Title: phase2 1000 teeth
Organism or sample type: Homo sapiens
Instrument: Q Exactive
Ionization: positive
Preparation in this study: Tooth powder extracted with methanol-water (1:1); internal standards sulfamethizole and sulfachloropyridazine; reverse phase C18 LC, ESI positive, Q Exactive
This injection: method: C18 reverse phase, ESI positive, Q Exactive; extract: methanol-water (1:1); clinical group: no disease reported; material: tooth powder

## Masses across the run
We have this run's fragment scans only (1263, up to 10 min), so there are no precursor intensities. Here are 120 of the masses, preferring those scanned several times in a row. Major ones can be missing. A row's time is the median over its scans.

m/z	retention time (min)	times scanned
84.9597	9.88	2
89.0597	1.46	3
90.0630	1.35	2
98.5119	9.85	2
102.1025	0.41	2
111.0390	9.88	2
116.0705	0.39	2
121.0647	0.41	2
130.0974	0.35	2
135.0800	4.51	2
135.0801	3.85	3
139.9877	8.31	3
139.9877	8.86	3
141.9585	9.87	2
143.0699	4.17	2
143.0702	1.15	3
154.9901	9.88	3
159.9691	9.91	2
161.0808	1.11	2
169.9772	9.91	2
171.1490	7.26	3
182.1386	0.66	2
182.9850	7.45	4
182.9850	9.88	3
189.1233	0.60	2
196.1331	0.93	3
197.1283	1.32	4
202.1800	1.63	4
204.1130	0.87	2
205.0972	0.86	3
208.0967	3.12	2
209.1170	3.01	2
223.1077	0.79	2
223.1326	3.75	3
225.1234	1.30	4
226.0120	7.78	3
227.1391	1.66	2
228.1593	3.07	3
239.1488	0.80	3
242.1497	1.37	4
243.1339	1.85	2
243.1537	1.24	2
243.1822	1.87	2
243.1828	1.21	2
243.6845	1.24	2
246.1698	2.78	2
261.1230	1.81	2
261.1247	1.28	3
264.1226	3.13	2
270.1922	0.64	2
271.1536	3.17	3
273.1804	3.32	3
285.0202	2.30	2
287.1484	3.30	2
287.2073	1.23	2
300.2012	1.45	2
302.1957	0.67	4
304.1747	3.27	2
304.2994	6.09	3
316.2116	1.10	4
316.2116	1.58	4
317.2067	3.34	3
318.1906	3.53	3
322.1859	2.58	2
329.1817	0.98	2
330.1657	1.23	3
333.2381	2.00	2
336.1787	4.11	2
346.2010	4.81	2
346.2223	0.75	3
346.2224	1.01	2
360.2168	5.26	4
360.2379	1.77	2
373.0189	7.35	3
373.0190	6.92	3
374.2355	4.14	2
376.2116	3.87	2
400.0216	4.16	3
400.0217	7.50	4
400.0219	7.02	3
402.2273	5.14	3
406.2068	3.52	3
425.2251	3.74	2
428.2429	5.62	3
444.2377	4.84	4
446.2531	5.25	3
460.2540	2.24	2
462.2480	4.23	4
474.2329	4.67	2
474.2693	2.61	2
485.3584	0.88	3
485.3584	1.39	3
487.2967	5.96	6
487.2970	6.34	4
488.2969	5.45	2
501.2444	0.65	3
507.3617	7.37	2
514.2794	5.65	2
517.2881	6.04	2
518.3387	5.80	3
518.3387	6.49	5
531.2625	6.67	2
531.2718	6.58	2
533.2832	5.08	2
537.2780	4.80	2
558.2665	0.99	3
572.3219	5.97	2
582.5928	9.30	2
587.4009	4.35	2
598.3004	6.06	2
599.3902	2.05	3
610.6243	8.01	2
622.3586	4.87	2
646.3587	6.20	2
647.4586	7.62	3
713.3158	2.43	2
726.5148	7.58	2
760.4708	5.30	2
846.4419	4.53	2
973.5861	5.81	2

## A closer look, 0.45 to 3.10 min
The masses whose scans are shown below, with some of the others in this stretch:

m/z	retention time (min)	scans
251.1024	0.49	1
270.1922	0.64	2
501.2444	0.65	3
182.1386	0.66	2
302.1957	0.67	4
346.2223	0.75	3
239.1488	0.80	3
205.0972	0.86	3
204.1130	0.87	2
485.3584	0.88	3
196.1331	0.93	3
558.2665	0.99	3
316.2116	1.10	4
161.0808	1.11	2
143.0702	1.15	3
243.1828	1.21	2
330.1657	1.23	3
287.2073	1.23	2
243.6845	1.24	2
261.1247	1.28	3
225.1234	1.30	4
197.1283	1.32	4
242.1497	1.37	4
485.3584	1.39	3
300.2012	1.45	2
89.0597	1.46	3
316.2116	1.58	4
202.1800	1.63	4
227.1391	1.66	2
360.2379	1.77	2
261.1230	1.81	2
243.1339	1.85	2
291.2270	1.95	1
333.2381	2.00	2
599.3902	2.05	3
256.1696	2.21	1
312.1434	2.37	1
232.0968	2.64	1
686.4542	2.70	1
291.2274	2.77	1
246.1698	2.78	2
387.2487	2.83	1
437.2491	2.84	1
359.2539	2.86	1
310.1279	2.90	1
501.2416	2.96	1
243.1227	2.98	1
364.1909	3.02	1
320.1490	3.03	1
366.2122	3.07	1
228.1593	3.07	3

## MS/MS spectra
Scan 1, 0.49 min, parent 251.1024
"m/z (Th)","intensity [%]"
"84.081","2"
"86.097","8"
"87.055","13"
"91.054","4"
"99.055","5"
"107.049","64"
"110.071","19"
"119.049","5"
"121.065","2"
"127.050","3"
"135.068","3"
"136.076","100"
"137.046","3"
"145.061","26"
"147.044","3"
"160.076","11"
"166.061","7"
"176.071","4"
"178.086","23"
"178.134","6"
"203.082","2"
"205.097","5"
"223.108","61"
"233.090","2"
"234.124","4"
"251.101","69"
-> Ion C12H15N2O4+, likely [M+H]+ of C12H14N2O4; structure open. Estimated probability 0.87. Class: Carboxylic acids and derivatives.
Peaks: 251.101: precursor | 223.108: C11H15N2O3+ loss of CO | 205.097: C11H13N2O2+ loss of CH2O2 | 178.086: C10H12NO2+ loss of C2H3NO2 | 176.071: C10H10NO2+ loss of C2H5NO2 | 160.076: C10H10NO+ loss of C2H5NO3 | 145.061: C5H9N2O3+ | 136.076: C8H10NO+ | 119.049: C8H7O+ | 107.049: C7H7O+ | 99.055: C4H7N2O+ | 87.055: C3H7N2O+
Candidates, with the chance of each: 0.46 Cyclo-(D-seryl-tyrosyl), O=C1NC(Cc2ccc(O)cc2)C(=O)NC1CO as [M+H]+ | 0.05 Ser-Tyr, NC(CO)C(=O)NC(Cc1ccc(O)cc1)C(=O)O as [M+H-H2O]+ | 0.49 not listed

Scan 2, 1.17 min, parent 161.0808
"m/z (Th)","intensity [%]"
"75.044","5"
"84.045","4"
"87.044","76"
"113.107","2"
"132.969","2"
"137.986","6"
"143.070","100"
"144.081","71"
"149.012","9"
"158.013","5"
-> Ion C7H13O4+, likely [M+H]+ of C7H12O4; structure open. Estimated probability 0.96.
Peaks: 143.070: C7H11O3+ loss of H2O | 87.044: C4H7O2+ loss of C3H6O2 | 75.044: C3H7O2+ loss of C4H6O2
Candidates for C7H12O4 [M+H]+, with the chance of each: 0.10 1,3-dihydroxypropan-2-yl (Z)-but-2-enoate, CC=CC(=O)OC(CO)CO | 0.04 2,3-dihydroxypropyl 2-methylprop-2-enoate, C=C(C)C(=O)OCC(O)CO | 0.04 2,3-dihydroxypropyl but-3-enoate, C=CCC(=O)OCC(O)CO | 0.82 not listed

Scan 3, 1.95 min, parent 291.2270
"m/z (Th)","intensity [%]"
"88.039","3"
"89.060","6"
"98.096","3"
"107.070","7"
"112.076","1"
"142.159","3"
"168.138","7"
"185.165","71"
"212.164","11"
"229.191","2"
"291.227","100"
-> Ion C14H31N2O4+, likely [M+H]+ of C14H30N2O4; structure open. Estimated probability 0.98.
Peaks: 291.227: precursor | 212.164: C12H22NO2+ | 185.165: C10H21N2O+ | 142.159: C9H20N+ | 107.070: C4H11O3+ | 88.039: C3H6NO2+

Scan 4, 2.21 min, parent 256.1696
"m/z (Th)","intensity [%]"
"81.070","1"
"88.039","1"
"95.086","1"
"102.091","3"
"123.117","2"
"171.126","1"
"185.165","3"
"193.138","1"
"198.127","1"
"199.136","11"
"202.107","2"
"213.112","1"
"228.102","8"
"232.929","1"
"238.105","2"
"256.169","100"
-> Ion formula probably C17H22NO+. Another ion of the same compound would help confirm this. Estimated probability 0.55.
Peaks: 256.169: precursor | 199.136: C14H17N+• | 198.127: C14H16N+ loss of C3H6O | 123.117: C9H15+ | 102.091: C5H12NO+ | 95.086: C7H11+ | 81.070: C6H9+

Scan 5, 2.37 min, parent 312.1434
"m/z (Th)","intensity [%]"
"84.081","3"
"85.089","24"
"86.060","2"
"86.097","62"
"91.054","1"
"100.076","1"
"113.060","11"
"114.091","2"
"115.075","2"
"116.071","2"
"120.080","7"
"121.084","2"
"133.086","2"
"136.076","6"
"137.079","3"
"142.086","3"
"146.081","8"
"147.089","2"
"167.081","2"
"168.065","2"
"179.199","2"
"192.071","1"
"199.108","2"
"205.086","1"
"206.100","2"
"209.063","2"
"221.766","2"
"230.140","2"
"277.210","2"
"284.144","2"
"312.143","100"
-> Ion formula probably C15H22NO6+. This scan alone may not settle the call. Estimated probability 0.90.
Peaks: 312.143: precursor | 146.081: C6H12NO3+ | 142.086: C7H12NO2+ | 136.076: C8H10NO+ | 120.080: C8H10N+ | 113.060: C6H9O2+ | 86.097: C5H12N+ | 84.081: C5H10N+

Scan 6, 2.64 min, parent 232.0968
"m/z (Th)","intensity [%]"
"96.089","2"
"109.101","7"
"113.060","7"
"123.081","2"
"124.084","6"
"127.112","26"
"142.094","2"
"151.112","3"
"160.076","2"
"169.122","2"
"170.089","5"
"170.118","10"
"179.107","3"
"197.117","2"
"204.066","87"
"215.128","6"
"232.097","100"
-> Ion formula probably C13H14NO3+. This spectrum alone may not be enough to confirm it. Estimated probability 0.80.
Peaks: 232.097: precursor | 204.066: C11H10NO3+ loss of C2H4 | 113.060: C6H9O2+

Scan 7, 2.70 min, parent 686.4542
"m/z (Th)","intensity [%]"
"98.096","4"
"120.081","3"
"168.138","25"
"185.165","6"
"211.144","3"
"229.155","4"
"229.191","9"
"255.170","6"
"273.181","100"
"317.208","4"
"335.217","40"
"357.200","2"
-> Ion C30H64N5O12+, likely [2M+NH4]+ of C15H30N2O6; structure open. Another ion of the same compound would help confirm this. Estimated probability 0.90.
Peaks: 335.217: C15H31N2O6+ | 273.181: C13H25N2O4+ | 255.170: C13H23N2O3+ | 229.191: C12H25N2O2+ | 229.155: C11H21N2O3+ | 185.165: C10H21N2O+ | 168.138: C10H18NO+

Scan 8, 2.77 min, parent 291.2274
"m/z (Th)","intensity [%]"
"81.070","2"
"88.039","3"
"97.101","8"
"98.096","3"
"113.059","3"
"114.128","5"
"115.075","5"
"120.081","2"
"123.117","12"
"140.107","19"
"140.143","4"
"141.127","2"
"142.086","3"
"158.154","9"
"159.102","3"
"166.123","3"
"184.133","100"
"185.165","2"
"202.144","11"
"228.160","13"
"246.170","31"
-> Mass differences fit C2H7N to 246.170. Fragments with one fitting formula: 158.154 C9H20NO+, 114.128 C7H16N+, 97.101 C7H13+. Formula candidates: C14H31N2O4+, score 0.19.

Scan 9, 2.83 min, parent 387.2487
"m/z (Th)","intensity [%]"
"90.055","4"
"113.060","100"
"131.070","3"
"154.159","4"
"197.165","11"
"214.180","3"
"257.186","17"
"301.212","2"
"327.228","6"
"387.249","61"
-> Ion C19H35N2O6+, likely [M+H]+ of C19H34N2O6; structure open. Estimated probability 0.97.
Peaks: 387.249: precursor | 327.228: C17H31N2O4+ loss of C2H4O2 | 257.186: C13H25N2O3+ | 197.165: C11H21N2O+ | 113.060: C6H9O2+

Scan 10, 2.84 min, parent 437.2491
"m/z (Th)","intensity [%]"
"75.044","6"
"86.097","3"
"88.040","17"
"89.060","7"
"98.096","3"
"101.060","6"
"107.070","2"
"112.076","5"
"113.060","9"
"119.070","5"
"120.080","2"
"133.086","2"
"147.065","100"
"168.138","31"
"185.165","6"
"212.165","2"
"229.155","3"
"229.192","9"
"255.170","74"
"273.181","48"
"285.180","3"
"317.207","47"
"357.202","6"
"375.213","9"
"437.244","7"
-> Ion C19H37N2O9+, likely [M+H]+ of C19H36N2O9; structure open. Estimated probability 0.94.
Peaks: 437.244: precursor | 375.213: C17H31N2O7+ loss of C2H6O2 | 357.202: C17H29N2O6+ | 317.207: C15H29N2O5+ | 273.181: C13H25N2O4+ | 255.170: C13H23N2O3+ | 229.192: C12H25N2O2+ | 185.165: C10H21N2O+ | 168.138: C10H18NO+ | 147.065: C6H11O4+ | 119.070: C5H11O3+ | 113.060: C6H9O2+ | 112.076: C6H10NO+ | 101.060: C5H9O2+ | 89.060: C4H9O2+ | 88.040: C3H6NO2+ | 75.044: C3H7O2+

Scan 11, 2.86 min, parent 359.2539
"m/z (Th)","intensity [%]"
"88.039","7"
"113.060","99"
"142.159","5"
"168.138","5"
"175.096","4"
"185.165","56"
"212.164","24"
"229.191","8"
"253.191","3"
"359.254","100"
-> Ion C18H35N2O5+, likely [M+H]+ of C18H34N2O5; structure open. Estimated probability 0.91.
Peaks: 359.254: precursor | 229.191: C12H25N2O2+ | 212.164: C12H22NO2+ | 185.165: C10H21N2O+ | 175.096: C8H15O4+ | 168.138: C10H18NO+ | 142.159: C9H20N+ | 113.060: C6H9O2+ | 88.039: C3H6NO2+

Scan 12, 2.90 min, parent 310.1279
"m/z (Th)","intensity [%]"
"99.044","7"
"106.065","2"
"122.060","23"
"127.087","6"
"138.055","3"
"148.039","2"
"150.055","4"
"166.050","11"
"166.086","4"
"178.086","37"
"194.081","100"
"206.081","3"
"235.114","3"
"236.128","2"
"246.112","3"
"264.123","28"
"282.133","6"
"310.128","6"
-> Ion C15H20NO6+, likely [M+H]+ of C15H19NO6; structure open. Estimated probability 0.98.
Peaks: 310.128: precursor | 282.133: C14H20NO5+ loss of CO | 264.123: C14H18NO4+ loss of CH2O2 | 194.081: C10H12NO3+ | 178.086: C10H12NO2+ | 166.086: C9H12NO2+ | 166.050: C8H8NO3+ | 122.060: C7H8NO+ | 99.044: C5H7O2+

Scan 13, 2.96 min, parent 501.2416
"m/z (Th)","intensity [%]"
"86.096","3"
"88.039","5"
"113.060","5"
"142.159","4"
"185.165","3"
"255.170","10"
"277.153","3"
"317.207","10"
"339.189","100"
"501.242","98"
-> Mass differences fit C6H10O5 to 339.189. Fragments with one fitting formula: 88.039 C3H6NO2+.

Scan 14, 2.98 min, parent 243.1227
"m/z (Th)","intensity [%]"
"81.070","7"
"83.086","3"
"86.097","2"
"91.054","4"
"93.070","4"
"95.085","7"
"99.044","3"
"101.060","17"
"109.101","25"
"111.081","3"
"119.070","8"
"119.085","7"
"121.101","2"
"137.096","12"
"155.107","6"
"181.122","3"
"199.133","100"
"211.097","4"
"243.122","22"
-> Ion formula probably C12H19O5+. May be an in-source fragment. Estimated probability 0.74.
Peaks: 243.122: precursor | 211.097: C11H15O4+ loss of CH4O | 199.133: C11H19O3+ loss of CO2 | 155.107: C9H15O2+ loss of C3H4O3 | 137.096: C9H13O+ | 119.085: C9H11+ | 119.070: C5H11O3+ | 109.101: C8H13+ | 101.060: C5H9O2+ | 95.085: C7H11+ | 81.070: C6H9+

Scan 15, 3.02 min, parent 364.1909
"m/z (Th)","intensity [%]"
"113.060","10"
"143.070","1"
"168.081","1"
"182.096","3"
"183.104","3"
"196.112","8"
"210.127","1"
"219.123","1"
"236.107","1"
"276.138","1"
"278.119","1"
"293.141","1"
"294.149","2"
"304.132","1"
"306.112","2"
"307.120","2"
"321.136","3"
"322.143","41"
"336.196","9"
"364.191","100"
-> Ion formula probably C23H26NO3+. Estimated probability 0.73.
Peaks: 364.191: precursor | 336.196: C22H26NO2+ loss of CO | 322.143: C20H20NO3+ loss of C3H6 | 306.112: C19H16NO3+ loss of C4H10 | 294.149: C19H20NO2+ loss of C4H6O | 196.112: C14H14N+ | 182.096: C13H12N+ | 113.060: C6H9O2+
Candidates, with the chance of each: 0.12 CCC[n+]1c(C=Cc2c(OC)cc(OC)cc2OC)ccc2ccccc21 as [M]+ | 0.05 CC=CC1Oc2ccc(O)c(OC)c2-c2ccc3c(c21)C(C)=CC(C)(C)N3 as [M+H]+ | 0.04 COc1ccc(-c2nc3c(C)cc(C)cc3c(C(=O)OC(C)C)c2C)cc1 as [M+H]+ | 0.79 not listed

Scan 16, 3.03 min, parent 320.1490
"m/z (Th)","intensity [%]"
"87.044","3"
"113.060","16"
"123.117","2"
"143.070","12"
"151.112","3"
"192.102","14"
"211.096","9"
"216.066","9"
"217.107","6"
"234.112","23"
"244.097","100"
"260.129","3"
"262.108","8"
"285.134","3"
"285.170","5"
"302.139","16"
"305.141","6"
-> Ion C17H22NO5+, likely [M+H]+ of C17H21NO5; structure open. Estimated probability 0.90.
Peaks: 302.139: C17H20NO4+ loss of H2O | 262.108: C14H16NO4+ loss of C3H6O | 244.097: C14H14NO3+ loss of C3H8O2 | 234.112: C13H16NO3+ loss of C4H6O2 | 217.107: C10H17O5+ | 216.066: C12H10NO3+ | 211.096: C11H15O4+ | 192.102: C11H14NO2+ | 143.070: C7H11O3+ | 113.060: C6H9O2+

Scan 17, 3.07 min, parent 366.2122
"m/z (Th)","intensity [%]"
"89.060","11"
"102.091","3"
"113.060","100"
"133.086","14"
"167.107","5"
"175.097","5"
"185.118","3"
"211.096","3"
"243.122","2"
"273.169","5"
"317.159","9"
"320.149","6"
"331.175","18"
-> Ion C16H32NO8+, likely [M+NH4]+ of C16H28O8; structure open. Estimated probability 0.98.
Peaks: 331.175: C16H27O7+ loss of H2O + NH3 | 317.159: C15H25O7+ | 273.169: C14H25O5+ loss of C2H7NO3 | 175.097: C8H15O4+ | 167.107: C10H15O2+ | 133.086: C6H13O3+ | 113.060: C6H9O2+ | 89.060: C4H9O2+

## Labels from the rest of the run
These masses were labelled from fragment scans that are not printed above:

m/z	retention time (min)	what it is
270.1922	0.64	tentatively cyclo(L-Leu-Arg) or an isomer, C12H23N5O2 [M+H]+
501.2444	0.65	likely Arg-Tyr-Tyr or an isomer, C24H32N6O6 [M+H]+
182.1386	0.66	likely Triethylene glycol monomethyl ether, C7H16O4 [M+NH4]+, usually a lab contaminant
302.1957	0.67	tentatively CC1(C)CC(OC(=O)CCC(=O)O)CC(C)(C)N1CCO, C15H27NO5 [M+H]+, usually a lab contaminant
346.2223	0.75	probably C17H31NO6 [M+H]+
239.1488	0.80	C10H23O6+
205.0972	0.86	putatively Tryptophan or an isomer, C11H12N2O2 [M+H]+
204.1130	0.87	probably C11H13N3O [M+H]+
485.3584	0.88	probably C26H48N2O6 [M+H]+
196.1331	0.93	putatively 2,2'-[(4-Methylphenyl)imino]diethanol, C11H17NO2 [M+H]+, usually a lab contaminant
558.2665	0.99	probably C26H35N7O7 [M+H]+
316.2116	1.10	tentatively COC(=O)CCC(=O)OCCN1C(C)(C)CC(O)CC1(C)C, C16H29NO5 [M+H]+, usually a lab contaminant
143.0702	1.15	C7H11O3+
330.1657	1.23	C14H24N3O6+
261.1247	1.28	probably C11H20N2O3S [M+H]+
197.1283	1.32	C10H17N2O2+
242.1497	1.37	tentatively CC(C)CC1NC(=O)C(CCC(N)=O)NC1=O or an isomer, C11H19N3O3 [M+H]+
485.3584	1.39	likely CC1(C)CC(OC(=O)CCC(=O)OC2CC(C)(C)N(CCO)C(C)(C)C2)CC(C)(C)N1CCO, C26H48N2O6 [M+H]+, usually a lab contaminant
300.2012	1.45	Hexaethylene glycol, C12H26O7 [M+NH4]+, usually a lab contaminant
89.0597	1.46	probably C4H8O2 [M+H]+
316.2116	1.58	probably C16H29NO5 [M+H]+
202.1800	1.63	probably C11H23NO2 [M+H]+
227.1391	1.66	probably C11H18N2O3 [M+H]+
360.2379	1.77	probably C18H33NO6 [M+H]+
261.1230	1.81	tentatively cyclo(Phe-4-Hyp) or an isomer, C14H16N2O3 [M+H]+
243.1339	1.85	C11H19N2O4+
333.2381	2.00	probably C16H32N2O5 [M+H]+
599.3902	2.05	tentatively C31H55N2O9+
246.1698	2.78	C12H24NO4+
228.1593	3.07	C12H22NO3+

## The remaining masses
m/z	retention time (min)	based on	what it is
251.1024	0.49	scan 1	probably C12H14N2O4 [M+H]+
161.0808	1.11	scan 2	probably C7H12O4 [M+H]+
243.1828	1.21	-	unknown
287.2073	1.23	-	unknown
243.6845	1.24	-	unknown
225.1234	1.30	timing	probably [M+H-NH3]+ of the molecule that gives 242.1497 (tentatively CC(C)CC1NC(=O)C(CCC(N)=O)NC1=O or an isomer)
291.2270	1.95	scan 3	probably C14H30N2O4 [M+H]+
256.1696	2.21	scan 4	tentatively C17H22NO+
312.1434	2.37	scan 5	tentatively C15H22NO6+
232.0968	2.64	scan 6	tentatively C13H14NO3+
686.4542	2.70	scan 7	probably C15H30N2O6 [2M+NH4]+
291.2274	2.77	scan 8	unknown
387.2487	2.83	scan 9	probably C19H34N2O6 [M+H]+
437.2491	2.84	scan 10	probably C19H36N2O9 [M+H]+
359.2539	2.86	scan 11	probably C18H34N2O5 [M+H]+
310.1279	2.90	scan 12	probably C15H19NO6 [M+H]+
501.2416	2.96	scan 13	unknown
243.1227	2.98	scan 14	tentatively C12H19O5+
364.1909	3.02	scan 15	tentatively C23H26NO3+
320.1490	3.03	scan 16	probably C17H21NO5 [M+H]+
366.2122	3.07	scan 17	probably C16H28O8 [M+NH4]+

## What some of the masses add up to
- At 1.37 min, 2 masses probably come from one molecule, tentatively CC(C)CC1NC(=O)C(CCC(N)=O)NC1=O or an isomer (C11H19N3O3): 242.1497 [M+H]+ and 225.1234 [M+H-NH3]+.